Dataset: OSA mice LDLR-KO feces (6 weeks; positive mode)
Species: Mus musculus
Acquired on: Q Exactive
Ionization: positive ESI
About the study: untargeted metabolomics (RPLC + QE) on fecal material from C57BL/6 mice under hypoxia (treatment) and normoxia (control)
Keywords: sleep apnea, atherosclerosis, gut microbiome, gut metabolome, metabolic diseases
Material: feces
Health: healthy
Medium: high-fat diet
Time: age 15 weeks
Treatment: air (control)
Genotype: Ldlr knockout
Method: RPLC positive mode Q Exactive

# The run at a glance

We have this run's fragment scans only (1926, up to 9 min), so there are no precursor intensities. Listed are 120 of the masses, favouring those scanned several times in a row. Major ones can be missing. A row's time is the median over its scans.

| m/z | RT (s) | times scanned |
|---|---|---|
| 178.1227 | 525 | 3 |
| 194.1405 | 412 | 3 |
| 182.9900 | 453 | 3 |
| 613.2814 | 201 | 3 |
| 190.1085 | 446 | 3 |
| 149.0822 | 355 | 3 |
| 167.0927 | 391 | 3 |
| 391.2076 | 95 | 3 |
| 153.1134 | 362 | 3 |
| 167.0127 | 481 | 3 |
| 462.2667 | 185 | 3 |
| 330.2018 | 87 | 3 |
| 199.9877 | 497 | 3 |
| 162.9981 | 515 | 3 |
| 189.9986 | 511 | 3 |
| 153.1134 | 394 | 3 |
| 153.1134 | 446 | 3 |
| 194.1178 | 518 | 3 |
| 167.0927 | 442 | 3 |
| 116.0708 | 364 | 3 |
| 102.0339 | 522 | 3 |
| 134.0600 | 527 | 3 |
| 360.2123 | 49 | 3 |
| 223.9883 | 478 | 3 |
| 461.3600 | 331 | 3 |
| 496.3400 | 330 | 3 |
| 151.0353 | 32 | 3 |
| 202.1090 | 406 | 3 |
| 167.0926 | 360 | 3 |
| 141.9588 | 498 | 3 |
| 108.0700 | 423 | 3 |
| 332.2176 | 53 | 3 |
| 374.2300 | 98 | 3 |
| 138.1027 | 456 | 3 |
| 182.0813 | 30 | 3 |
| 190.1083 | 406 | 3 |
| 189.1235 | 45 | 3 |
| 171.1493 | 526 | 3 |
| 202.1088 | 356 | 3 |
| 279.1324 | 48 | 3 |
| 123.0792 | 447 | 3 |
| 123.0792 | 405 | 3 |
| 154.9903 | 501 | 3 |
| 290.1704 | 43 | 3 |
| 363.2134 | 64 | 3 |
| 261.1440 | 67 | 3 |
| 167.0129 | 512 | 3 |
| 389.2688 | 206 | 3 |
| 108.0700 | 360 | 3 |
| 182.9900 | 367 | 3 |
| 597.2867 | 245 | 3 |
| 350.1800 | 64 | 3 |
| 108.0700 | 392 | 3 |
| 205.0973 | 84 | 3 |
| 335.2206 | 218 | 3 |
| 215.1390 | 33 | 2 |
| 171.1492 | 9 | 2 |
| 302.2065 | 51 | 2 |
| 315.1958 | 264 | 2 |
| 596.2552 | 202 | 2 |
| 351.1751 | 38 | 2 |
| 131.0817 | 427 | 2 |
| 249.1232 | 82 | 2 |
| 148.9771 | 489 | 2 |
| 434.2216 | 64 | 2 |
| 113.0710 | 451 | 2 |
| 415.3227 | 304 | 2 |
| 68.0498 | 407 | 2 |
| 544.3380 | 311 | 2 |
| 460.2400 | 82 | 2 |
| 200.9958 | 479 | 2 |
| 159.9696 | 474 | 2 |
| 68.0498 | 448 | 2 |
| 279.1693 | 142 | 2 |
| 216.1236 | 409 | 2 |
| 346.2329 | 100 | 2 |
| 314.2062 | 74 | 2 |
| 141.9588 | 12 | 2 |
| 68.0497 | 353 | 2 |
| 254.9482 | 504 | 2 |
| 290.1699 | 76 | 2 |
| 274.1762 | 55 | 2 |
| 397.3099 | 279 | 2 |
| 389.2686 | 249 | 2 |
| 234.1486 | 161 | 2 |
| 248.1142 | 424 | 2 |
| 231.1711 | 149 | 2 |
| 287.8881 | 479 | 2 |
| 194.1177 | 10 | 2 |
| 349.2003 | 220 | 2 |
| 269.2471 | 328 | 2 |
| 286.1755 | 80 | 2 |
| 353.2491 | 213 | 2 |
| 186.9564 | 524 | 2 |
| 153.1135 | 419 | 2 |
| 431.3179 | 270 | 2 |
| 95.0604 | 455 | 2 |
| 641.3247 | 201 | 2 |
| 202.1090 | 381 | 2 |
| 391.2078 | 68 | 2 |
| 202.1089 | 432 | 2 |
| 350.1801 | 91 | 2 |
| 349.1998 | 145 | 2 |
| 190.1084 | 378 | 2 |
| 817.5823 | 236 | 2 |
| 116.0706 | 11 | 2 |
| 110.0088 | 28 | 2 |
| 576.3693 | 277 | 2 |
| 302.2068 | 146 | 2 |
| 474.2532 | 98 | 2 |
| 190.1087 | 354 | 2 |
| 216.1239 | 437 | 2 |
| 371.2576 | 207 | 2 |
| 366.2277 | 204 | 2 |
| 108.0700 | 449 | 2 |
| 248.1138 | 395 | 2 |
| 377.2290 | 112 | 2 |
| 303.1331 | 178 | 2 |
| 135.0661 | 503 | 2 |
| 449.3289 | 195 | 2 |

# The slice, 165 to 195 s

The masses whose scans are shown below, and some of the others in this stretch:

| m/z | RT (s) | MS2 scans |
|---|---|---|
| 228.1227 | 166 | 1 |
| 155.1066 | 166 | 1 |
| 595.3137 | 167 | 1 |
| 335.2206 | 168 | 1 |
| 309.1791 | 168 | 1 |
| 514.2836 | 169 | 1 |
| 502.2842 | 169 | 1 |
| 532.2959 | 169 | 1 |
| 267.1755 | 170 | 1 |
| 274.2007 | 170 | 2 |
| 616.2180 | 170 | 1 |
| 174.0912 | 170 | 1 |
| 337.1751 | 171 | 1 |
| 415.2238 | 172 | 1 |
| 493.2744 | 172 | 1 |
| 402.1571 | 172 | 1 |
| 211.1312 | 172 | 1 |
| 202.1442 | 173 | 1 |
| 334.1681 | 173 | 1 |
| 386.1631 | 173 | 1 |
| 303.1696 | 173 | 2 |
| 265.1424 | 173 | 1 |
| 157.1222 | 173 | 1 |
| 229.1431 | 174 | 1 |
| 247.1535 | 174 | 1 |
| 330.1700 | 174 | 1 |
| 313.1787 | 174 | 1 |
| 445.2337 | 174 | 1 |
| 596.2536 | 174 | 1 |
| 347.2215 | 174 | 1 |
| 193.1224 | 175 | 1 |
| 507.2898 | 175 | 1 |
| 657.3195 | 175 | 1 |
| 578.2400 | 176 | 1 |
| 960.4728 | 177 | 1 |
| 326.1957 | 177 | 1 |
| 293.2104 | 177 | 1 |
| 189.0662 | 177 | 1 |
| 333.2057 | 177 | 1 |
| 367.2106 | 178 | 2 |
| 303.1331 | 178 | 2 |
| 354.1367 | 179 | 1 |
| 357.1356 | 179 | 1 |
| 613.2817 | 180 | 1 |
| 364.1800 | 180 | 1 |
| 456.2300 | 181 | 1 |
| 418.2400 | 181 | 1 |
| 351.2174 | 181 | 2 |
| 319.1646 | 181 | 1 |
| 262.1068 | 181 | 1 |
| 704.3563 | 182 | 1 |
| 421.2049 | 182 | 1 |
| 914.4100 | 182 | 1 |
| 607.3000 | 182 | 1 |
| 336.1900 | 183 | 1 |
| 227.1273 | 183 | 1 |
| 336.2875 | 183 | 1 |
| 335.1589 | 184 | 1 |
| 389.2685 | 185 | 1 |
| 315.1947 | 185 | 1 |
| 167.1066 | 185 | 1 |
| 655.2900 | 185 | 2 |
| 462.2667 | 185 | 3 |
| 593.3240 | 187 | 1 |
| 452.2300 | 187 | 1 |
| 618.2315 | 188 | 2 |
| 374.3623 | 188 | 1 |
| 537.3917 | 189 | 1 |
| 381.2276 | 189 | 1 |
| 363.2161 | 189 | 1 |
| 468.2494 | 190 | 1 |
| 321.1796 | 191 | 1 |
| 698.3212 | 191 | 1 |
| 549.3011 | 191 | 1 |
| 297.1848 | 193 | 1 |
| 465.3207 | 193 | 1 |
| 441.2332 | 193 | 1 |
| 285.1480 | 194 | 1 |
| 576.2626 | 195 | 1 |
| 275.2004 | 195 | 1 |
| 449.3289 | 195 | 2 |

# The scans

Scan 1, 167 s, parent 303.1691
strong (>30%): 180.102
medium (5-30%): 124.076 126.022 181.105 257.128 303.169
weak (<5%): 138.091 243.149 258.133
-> Ion formula probably C17H23N2O3+.
Assigned peaks:
  124.076 C7H10NO+
  180.102 C10H14NO2+
  257.128 C15H17N2O2+ loss of C2H6O
  303.169 C17H23N2O3+ precursor

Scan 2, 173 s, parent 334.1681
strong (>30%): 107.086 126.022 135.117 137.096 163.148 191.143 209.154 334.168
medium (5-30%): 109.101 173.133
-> A weak lead: FA 13:2;O amide of taurine, C15H27NO5S, [M+H]+.
Assigned peaks:
  107.086 C8H11+
  109.101 C8H13+
  126.022 C2H8NO3S+
  135.117 C10H15+
  137.096 C9H13O+
  163.148 C12H19+
  173.133 C13H17+
  191.143 C13H19O+
  209.154 C13H21O2+
  334.168 C15H28NO5S+ precursor

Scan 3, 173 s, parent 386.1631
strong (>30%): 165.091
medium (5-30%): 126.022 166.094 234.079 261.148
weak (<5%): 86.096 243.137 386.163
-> Tentatively alpha-CEHC taurine, Cc1c(C)c2c(c(C)c1O)CCC(C)(CCC(=O)NCCS(=O)(=O)O)O2 (C18H27NO6S, [M+H]+). Likely class: Benzopyrans.
Assigned peaks:
  126.022 C2H8NO3S+
  165.091 C10H13O2+
  234.079 C9H16NO4S+
  261.148 C16H21O3+
  386.163 C18H28NO6S+ precursor
Possible structures for C18H27NO6S [M+H]+ (probability):
  alpha-CEHC taurine, Cc1c(C)c2c(c(C)c1O)CCC(C)(CCC(=O)NCCS(=O)(=O)O)O2 68%
  other 32%

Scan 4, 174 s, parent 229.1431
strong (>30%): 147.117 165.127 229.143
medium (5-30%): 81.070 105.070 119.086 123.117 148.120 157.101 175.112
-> The ion is C12H21O4+.
Assigned peaks:
  81.070 C6H9+
  105.070 C8H9+
  119.086 C9H11+
  123.117 C9H15+
  147.117 C11H15+
  157.101 C12H13+
  165.127 C11H17O+ loss of CH2O2 + H2O
  175.112 C12H15O+ loss of 3 H2O
  229.143 C12H21O4+ precursor

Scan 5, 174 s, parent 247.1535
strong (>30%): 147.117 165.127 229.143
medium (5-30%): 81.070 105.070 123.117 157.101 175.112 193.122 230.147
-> Likely formula C12H22O5 ([M+H]+, ion C12H23O5+).
Assigned peaks:
  81.070 C6H9+
  105.070 C8H9+
  123.117 C9H15+
  147.117 C11H15+
  157.101 C12H13+
  165.127 C11H17O+
  175.112 C12H15O+
  193.122 C12H17O2+ loss of 3 H2O
  229.143 C12H21O4+ loss of H2O

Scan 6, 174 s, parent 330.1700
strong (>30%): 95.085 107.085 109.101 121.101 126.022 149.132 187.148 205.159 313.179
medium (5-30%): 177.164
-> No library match. Formula candidates: C19H24NO4+ 0.65. Under C19H24NO4+: fragments: 205.159 C14H21O+, 187.148 C14H19+, 177.164 C13H21+, 149.132 C11H17+, 121.101 C9H13+, 109.101 C8H13+, 107.085 C8H11+, 95.085 C7H11+.

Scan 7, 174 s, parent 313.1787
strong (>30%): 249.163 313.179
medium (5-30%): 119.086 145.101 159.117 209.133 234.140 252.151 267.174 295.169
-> The ion is C20H25O3+.
Assigned peaks:
  119.086 C9H11+
  145.101 C11H13+
  159.117 C12H15+
  209.133 C16H17+
  234.140 C18H18+•
  249.163 C19H21+ loss of CH2O2 + H2O
  252.151 C18H20O+•
  267.174 C19H23O+ loss of CH2O2
  295.169 C20H23O2+ loss of H2O
  313.179 C20H25O3+ precursor

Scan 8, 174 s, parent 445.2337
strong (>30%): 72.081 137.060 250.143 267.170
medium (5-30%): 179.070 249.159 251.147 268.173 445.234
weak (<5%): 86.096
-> Tentatively JBIR-94, COc1cc(CCC(=O)NCCCCNC(=O)CCc2ccc(O)c(OC)c2)ccc1O (C24H32N2O6, [M+H]+). Likely class: Phenols.
Assigned peaks:
  72.081 C4H10N+
  86.096 C5H12N+
  137.060 C8H9O2+
  179.070 C10H11O3+
  249.159 C14H21N2O2+
  250.143 C14H20NO3+
  267.170 C14H23N2O3+
  445.234 C24H33N2O6+ precursor
Possible structures for C24H32N2O6 [M+H]+ (probability):
  JBIR-94, COc1cc(CCC(=O)NCCCCNC(=O)CCc2ccc(O)c(OC)c2)ccc1O 70%
  other 30%

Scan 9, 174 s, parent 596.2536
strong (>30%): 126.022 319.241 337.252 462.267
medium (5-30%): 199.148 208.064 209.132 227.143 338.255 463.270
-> [M+H]+ of C26H45NO10S2; a weak lead is 3-Sulfocholyltaurine, CC(CCC(=O)NCCS(=O)(=O)O)C1CCC2C3C(O)CC4CC(OS(=O)(=O)O)CCC4(C)C3CC(O)C12C or something close to it. Likely class: Steroids and steroid derivatives.
Assigned peaks:
  126.022 C2H8NO3S+
  199.148 C15H19+
  208.064 C7H14NO4S+
  209.132 C16H17+
  227.143 C16H19O+
  319.241 C24H31+
  337.252 C24H33O+
  462.267 C22H40NO9+
Possible structures for C26H45NO10S2 [M+H]+ (probability):
  3-Sulfocholyltaurine, CC(CCC(=O)NCCS(=O)(=O)O)C1CCC2C3C(O)CC4CC(OS(=O)(=O)O)CCC4(C)C3CC(O)C12C 40%
  CC(CCC(=O)NCCS(=O)(=O)O)C1CCC2C3C(OS(=O)(=O)O)CC4CC(O)CCC4(C)C3CC(O)C12C 13%
  CC(CCC(=O)NCCS(=O)(=O)O)C1CCC2C3C(OS(=O)(=O)O)C(O)C4CC(O)CCC4(C)C3CCC12C 6%
  other 41%

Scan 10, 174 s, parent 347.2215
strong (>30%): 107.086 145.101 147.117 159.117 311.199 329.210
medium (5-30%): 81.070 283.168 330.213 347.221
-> Level 3: related to the [M+H]+ ion of Digitoxigenin, CC12CCC(O)CC1CCC1C2CCC2(C)C(C3=CC(=O)OC3)CCC12O, with -C2H4 (-28.0313 Da). Ion C21H31O4+, neutral C21H30O4. The scaffold is a hypothesis.
Assigned peaks:
  81.070 C6H9+
  107.086 C8H11+
  145.101 C11H13+
  147.117 C11H15+
  159.117 C12H15+
  311.199 C21H27O2+ loss of 2 H2O
  329.210 C21H29O3+ loss of H2O
  347.221 C21H31O4+ precursor

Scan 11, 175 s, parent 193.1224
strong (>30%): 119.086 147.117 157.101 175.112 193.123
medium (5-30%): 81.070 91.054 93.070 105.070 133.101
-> The ion is C12H17O2+. May be an in-source fragment.
Assigned peaks:
  81.070 C6H9+
  91.054 C7H7+
  93.070 C7H9+
  105.070 C8H9+ loss of C4H8O2
  119.086 C9H11+ loss of C3H6O2
  133.101 C10H13+ loss of C2H4O2
  147.117 C11H15+ loss of CH2O2
  157.101 C12H13+ loss of 2 H2O
  175.112 C12H15O+ loss of H2O
  193.123 C12H17O2+ precursor

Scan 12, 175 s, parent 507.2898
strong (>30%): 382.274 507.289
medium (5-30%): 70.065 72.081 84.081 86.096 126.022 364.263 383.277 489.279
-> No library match. Formula candidates: C27H43N2O5S+ 0.25. Neutral losses: H2O to 489.279. Fragments with one fitting formula: 86.096 C5H12N+, 84.081 C5H10N+, 72.081 C4H10N+, 70.065 C4H8N+. Often a marker: 86.096 (leucine or isoleucine immonium), 70.065 (proline immonium); isomers are possible.

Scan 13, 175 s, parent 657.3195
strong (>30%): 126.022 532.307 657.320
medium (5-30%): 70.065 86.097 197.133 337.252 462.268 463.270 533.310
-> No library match. Formula candidates: C31H49N2O13+ 0.10. Fragments with one fitting formula: 86.097 C5H12N+, 70.065 C4H8N+. Often a marker: 86.097 (leucine or isoleucine immonium), 70.065 (proline immonium); isomers are possible.

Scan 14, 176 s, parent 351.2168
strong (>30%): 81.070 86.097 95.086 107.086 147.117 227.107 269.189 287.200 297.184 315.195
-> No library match. Formula: undetermined. Neutral losses: 2 H2O to 315.195, 3 H2O to 297.184, CH2O2 + H2O to 287.200. Fragments with one fitting formula: 147.117 C11H15+, 107.086 C8H11+, 95.086 C7H11+, 86.097 C5H12N+, 81.070 C6H9+. Often a marker: 86.097 (leucine or isoleucine immonium); isomers are possible.

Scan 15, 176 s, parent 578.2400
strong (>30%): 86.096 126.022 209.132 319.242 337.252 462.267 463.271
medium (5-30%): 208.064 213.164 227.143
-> Appears at about the same time as scan 9, and the two masses fit one molecule, C26H45NO10S2, as [M+H]+ there and [M+H-H2O]+ here. [M+H-H2O]+ of C26H45NO10S2; a weak lead is 3-Sulfocholyltaurine, CC(CCC(=O)NCCS(=O)(=O)O)C1CCC2C3C(O)CC4CC(OS(=O)(=O)O)CCC4(C)C3CC(O)C12C or something close to it. Likely class: Steroids and steroid derivatives.
Assigned peaks:
  86.096 C5H12N+
  126.022 C2H8NO3S+
  208.064 C7H14NO4S+
  209.132 C16H17+
  213.164 C16H21+
  227.143 C16H19O+
  319.242 C24H31+
  337.252 C24H33O+
  462.267 C22H40NO9+
Possible structures (probability):
  3-Sulfocholyltaurine, CC(CCC(=O)NCCS(=O)(=O)O)C1CCC2C3C(O)CC4CC(OS(=O)(=O)O)CCC4(C)C3CC(O)C12C as [M+H-H2O]+ 20%
  CC(CCC(=O)NCCS(=O)(=O)O)C1CCC2C3C(OS(=O)(=O)O)CC4CC(O)CCC4(C)C3CC(O)C12C as [M+H-H2O]+ 7%
  CC(CCC(=O)NCCS(=O)(=O)O)C1CCC2C3C(O)C=C4CC(OS(=O)(=O)O)CCC4(C)C3CCC12C as [M+H]+ 6%
  other 67%

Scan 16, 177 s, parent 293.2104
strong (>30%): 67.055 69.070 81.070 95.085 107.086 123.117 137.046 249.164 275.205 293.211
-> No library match. Formula: undetermined. Fragments with one fitting formula: 123.117 C9H15+, 107.086 C8H11+, 95.085 C7H11+, 81.070 C6H9+, 69.070 C5H9+, 67.055 C5H7+.

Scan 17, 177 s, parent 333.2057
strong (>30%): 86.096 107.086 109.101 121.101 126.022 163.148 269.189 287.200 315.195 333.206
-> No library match. Formula: undetermined. Neutral losses: H2O to 315.195, CH2O2 to 287.200, CH2O2 + H2O to 269.189. Fragments with one fitting formula: 163.148 C12H19+, 121.101 C9H13+, 109.101 C8H13+, 107.086 C8H11+, 86.096 C5H12N+. Often a marker: 86.096 (leucine or isoleucine immonium); isomers are possible.

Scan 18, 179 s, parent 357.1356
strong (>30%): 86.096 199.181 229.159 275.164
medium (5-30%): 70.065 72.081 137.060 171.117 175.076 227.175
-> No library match. Formula: undetermined. Fragments with one fitting formula: 171.117 C13H15+, 86.096 C5H12N+, 72.081 C4H10N+, 70.065 C4H8N+. Often a marker: 86.096 (leucine or isoleucine immonium); isomers are possible.

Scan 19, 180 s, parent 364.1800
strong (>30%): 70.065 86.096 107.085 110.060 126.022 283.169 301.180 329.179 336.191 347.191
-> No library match. Formula: undetermined. Fragments with one fitting formula: 107.085 C8H11+, 86.096 C5H12N+, 70.065 C4H8N+. Often a marker: 86.096 (leucine or isoleucine immonium), 70.065 (proline immonium); isomers are possible.

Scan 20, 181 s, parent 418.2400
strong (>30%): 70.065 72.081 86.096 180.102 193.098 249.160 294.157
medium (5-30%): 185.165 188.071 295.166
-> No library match. Formula: undetermined. Fragments with one fitting formula: 86.096 C5H12N+, 72.081 C4H10N+, 70.065 C4H8N+. Often a marker: 86.096 (leucine or isoleucine immonium), 70.065 (proline immonium); isomers are possible.

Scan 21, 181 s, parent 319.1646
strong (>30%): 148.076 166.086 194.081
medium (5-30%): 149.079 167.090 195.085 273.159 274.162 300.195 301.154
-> The ion is C17H23N2O4+.
Assigned peaks:
  148.076 C9H10NO+
  166.086 C9H12NO2+
  194.081 C10H12NO3+
  273.159 C16H21N2O2+ loss of CH2O2
  301.154 C17H21N2O3+ loss of H2O

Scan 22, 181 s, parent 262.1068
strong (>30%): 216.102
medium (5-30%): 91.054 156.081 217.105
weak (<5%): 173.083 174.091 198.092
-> Likely formula C14H15NO4 ([M+H]+, ion C14H16NO4+).
Assigned peaks:
  91.054 C7H7+
  156.081 C11H10N+
  174.091 C11H12NO+ loss of C3H4O3
  198.092 C13H12NO+ loss of CH2O2 + H2O
  216.102 C13H14NO2+ loss of CH2O2

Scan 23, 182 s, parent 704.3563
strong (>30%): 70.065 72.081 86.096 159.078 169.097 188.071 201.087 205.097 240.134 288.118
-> Likely formula C33H49N7O10 ([M+H]+, ion C33H50N7O10+).
Assigned peaks:
  70.065 C4H8N+
  72.081 C4H10N+
  86.096 C5H12N+
  159.078 C9H9N3+•
  169.097 C8H13N2O2+
  188.071 C11H10NO2+
  205.097 C11H13N2O2+
  240.134 C11H18N3O3+
  288.118 C11H18N3O6+

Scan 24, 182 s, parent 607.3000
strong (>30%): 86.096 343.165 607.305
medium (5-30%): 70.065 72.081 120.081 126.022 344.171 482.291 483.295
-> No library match. Formula: undetermined. Fragments with one fitting formula: 120.081 C8H10N+, 86.096 C5H12N+, 72.081 C4H10N+, 70.065 C4H8N+. Often a marker: 120.081 (phenylalanine immonium), 86.096 (leucine or isoleucine immonium), 70.065 (proline immonium); isomers are possible.

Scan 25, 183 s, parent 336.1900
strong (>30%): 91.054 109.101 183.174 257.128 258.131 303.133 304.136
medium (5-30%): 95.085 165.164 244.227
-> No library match. Formula: undetermined. Fragments with one fitting formula: 165.164 C12H21+, 109.101 C8H13+, 95.085 C7H11+, 91.054 C7H7+. Often a marker: 91.054 (benzyl or tropylium); isomers are possible.

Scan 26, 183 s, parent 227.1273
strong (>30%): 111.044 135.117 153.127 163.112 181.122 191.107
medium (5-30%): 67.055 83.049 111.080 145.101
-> Likely formula C12H18O4 ([M+H]+, ion C12H19O4+).
Assigned peaks:
  67.055 C5H7+
  83.049 C5H7O+
  111.044 C6H7O2+
  111.080 C7H11O+
  135.117 C10H15+ loss of C2H4O4
  145.101 C11H13+
  153.127 C10H17O+ loss of C2H2O3
  163.112 C11H15O+ loss of CH2O2 + H2O
  181.122 C11H17O2+ loss of CH2O2
  191.107 C12H15O2+ loss of 2 H2O

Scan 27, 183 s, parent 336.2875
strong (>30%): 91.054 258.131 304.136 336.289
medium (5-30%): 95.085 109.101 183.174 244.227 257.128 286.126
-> Ion formula probably C21H38NO2+. A better scan would help confirm this.

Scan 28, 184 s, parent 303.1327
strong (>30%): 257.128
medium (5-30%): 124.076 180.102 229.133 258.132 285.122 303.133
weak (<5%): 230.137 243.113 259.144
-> Likely formula C16H18N2O4 ([M+H]+, ion C16H19N2O4+).
Assigned peaks:
  124.076 C7H10NO+
  180.102 C10H14NO2+
  229.133 C14H17N2O+ loss of C2H2O3
  257.128 C15H17N2O2+ loss of CH2O2
  285.122 C16H17N2O3+ loss of H2O
  303.133 C16H19N2O4+ precursor
Possible structures for C16H18N2O4 [M+H]+ (probability):
  C=CC1=C(C)C(=CC2=C(C)C(CCC(=O)O)C(=O)N2)NC1=O 17%
  other 83%

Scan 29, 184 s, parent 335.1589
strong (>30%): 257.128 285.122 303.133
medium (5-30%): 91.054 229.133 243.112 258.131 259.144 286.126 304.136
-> Likely formula C17H22N2O5 ([M+H]+, ion C17H23N2O5+).
Assigned peaks:
  91.054 C7H7+
  229.133 C14H17N2O+
  243.112 C14H15N2O2+ loss of C3H8O3
  257.128 C15H17N2O2+ loss of C2H6O3
  259.144 C15H19N2O2+ loss of C2H4O3
  285.122 C16H17N2O3+
  303.133 C16H19N2O4+ loss of CH4O

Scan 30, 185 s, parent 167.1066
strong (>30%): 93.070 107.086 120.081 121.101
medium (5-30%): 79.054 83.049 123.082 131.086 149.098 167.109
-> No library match. Formula candidates: C10H15O2+ 0.87. Top candidate: [M+H]+ of C10H14O2. Under C10H15O2+: assigned ions: 131.086 C10H11+, 121.101 C9H13+, 107.086 C8H11+, 93.070 C7H9+, 83.049 C5H7O+, 79.054 C6H7+. Neutral losses: 2 H2O to 131.086, CH2O2 to 121.101, C2H4O2 to 107.086.

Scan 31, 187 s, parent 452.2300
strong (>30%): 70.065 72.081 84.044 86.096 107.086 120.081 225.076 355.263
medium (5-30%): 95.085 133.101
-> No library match. Formula: undetermined. Fragments with one fitting formula: 133.101 C10H13+, 120.081 C8H10N+, 107.086 C8H11+, 95.085 C7H11+, 86.096 C5H12N+, 84.044 C4H6NO+, 72.081 C4H10N+, 70.065 C4H8N+. Often a marker: 120.081 (phenylalanine immonium), 86.096 (leucine or isoleucine immonium), 84.044 (glutamate or glutamine fragment); isomers are possible.

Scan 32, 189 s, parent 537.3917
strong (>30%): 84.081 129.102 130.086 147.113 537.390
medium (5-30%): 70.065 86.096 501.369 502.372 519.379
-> Likely formula C30H52N2O6 ([M+H]+, ion C30H53N2O6+). Likely class: Steroids and steroid derivatives.
Assigned peaks:
  70.065 C4H8N+
  84.081 C5H10N+
  86.096 C5H12N+
  129.102 C6H13N2O+
  130.086 C6H12NO2+
  147.113 C6H15N2O2+
  501.369 C30H49N2O4+ loss of 2 H2O
  519.379 C30H51N2O5+ loss of H2O
  537.390 C30H53N2O6+ precursor
Possible structures for C30H52N2O6 [M+H]+ (probability):
  Lys-bMCA, CC(CCC(=O)NC(CCCCN)C(=O)O)C1CCC2C3C(O)C(O)C4CC(O)CCC4(C)C3CCC12C (in silico) 7%
  Lys-CA, CC(CCC(=O)NC(CCCCN)C(=O)O)C1CCC2C3C(O)CC4CC(O)CCC4(C)C3CC(O)C12C 5%
  other 88%

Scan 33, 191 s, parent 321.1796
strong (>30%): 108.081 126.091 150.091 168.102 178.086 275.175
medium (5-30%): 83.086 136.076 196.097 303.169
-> Likely formula C17H24N2O4 ([M+H]+, ion C17H25N2O4+).
Assigned peaks:
  83.086 C6H11+
  108.081 C7H10N+
  126.091 C7H12NO+
  136.076 C8H10NO+
  150.091 C9H12NO+
  168.102 C9H14NO2+
  178.086 C10H12NO2+
  196.097 C10H14NO3+
  275.175 C16H23N2O2+ loss of CH2O2
  303.169 C17H23N2O3+ loss of H2O

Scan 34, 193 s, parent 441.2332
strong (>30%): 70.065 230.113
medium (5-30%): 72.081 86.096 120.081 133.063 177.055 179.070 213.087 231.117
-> Likely formula C20H32N4O7 ([M+H]+, ion C20H33N4O7+).
Assigned peaks:
  70.065 C4H8N+
  72.081 C4H10N+
  86.096 C5H12N+
  120.081 C8H10N+
  177.055 C10H9O3+
  179.070 C10H11O3+
  213.087 C9H13N2O4+
  230.113 C9H16N3O4+

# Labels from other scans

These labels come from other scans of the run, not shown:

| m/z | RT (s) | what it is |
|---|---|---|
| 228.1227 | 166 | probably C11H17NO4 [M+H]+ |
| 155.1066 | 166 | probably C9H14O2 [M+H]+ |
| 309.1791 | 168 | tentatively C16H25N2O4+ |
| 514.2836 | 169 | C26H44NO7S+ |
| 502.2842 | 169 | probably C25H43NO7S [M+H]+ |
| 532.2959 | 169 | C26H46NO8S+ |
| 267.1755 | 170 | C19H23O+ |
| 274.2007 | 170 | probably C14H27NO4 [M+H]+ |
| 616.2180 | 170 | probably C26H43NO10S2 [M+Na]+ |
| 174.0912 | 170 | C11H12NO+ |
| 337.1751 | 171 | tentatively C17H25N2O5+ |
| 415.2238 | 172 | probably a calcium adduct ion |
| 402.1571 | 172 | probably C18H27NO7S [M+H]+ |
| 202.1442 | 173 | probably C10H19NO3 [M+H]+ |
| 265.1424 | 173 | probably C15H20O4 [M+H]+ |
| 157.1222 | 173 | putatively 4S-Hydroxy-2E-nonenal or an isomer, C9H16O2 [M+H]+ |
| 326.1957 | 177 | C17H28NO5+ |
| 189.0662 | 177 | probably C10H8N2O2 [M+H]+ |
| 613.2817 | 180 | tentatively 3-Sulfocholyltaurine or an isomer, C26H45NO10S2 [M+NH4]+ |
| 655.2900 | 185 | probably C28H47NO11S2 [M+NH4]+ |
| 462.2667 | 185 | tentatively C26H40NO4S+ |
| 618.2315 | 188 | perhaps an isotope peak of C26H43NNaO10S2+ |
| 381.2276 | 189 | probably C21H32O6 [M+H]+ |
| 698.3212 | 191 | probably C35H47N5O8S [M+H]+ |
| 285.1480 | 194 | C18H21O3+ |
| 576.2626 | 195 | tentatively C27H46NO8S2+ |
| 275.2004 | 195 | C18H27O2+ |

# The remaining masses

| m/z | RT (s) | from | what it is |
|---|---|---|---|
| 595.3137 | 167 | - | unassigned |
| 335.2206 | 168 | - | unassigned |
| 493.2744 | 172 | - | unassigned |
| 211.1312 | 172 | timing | probably [M+H-2H2O]+ of the molecule that gives 247.1535 (C12H22O5) |
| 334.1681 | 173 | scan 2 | tentatively FA 13:2;O amide of taurine, C15H27NO5S [M+H]+ |
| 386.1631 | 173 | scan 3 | tentatively alpha-CEHC taurine, C18H27NO6S [M+H]+ |
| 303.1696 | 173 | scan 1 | tentatively C17H23N2O3+ |
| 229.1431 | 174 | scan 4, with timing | probably [M+H-H2O]+ of the molecule that gives 247.1535 (C12H22O5) |
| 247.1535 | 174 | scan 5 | probably C12H22O5 [M+H]+ |
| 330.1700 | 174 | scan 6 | unassigned |
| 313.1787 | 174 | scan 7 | C20H25O3+ |
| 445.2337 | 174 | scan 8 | tentatively JBIR-94, C24H32N2O6 [M+H]+ |
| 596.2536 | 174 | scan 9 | tentatively 3-Sulfocholyltaurine or an isomer, C26H45NO10S2 [M+H]+ |
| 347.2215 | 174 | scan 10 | probably C21H30O4 [M+H]+ |
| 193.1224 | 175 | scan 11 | C12H17O2+ |
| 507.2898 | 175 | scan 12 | unassigned |
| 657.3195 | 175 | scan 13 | unassigned |
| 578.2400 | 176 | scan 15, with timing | probably [M+H-H2O]+ of the molecule that gives 596.2536 (tentatively 3-Sulfocholyltaurine or an isomer) |
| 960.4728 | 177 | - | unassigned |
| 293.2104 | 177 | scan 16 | unassigned |
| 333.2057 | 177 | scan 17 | unassigned |
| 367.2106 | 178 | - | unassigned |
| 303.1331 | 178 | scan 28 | probably C16H18N2O4 [M+H]+ |
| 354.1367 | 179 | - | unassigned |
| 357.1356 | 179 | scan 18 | unassigned |
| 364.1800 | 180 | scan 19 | unassigned |
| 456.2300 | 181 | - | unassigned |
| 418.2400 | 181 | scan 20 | unassigned |
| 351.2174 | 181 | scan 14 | unassigned |
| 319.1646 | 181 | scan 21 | C17H23N2O4+ |
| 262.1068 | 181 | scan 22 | probably C14H15NO4 [M+H]+ |
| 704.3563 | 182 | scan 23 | probably C33H49N7O10 [M+H]+ |
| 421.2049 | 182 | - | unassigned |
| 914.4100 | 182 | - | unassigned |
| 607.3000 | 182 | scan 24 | unassigned |
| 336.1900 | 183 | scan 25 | unassigned |
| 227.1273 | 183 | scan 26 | probably C12H18O4 [M+H]+ |
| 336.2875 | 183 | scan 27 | tentatively C21H38NO2+ |
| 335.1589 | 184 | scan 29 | probably C17H22N2O5 [M+H]+ |
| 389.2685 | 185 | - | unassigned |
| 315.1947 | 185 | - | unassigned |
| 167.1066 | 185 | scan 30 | unassigned |
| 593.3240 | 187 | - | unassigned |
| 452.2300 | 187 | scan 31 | unassigned |
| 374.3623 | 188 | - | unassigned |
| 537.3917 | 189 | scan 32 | probably C30H52N2O6 [M+H]+ |
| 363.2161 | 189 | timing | probably [M+H-H2O]+ of the molecule that gives 381.2276 (C21H32O6) |
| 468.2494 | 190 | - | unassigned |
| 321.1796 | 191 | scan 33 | probably C17H24N2O4 [M+H]+ |
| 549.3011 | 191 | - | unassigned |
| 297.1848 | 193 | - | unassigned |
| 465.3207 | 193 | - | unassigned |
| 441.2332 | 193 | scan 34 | probably C20H32N4O7 [M+H]+ |
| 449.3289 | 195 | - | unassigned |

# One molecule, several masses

- At 174 s, 3 masses probably come from one molecule, C12H22O5: 247.1535 [M+H]+, 229.1431 [M+H-H2O]+ and 211.1312 [M+H-2H2O]+.
- At 174 s, 2 masses probably come from one molecule, tentatively 3-Sulfocholyltaurine or an isomer (C26H45NO10S2): 596.2536 [M+H]+ and 578.2400 [M+H-H2O]+.
- At 189 s, 2 masses probably come from one molecule, C21H32O6: 381.2276 [M+H]+ and 363.2161 [M+H-H2O]+.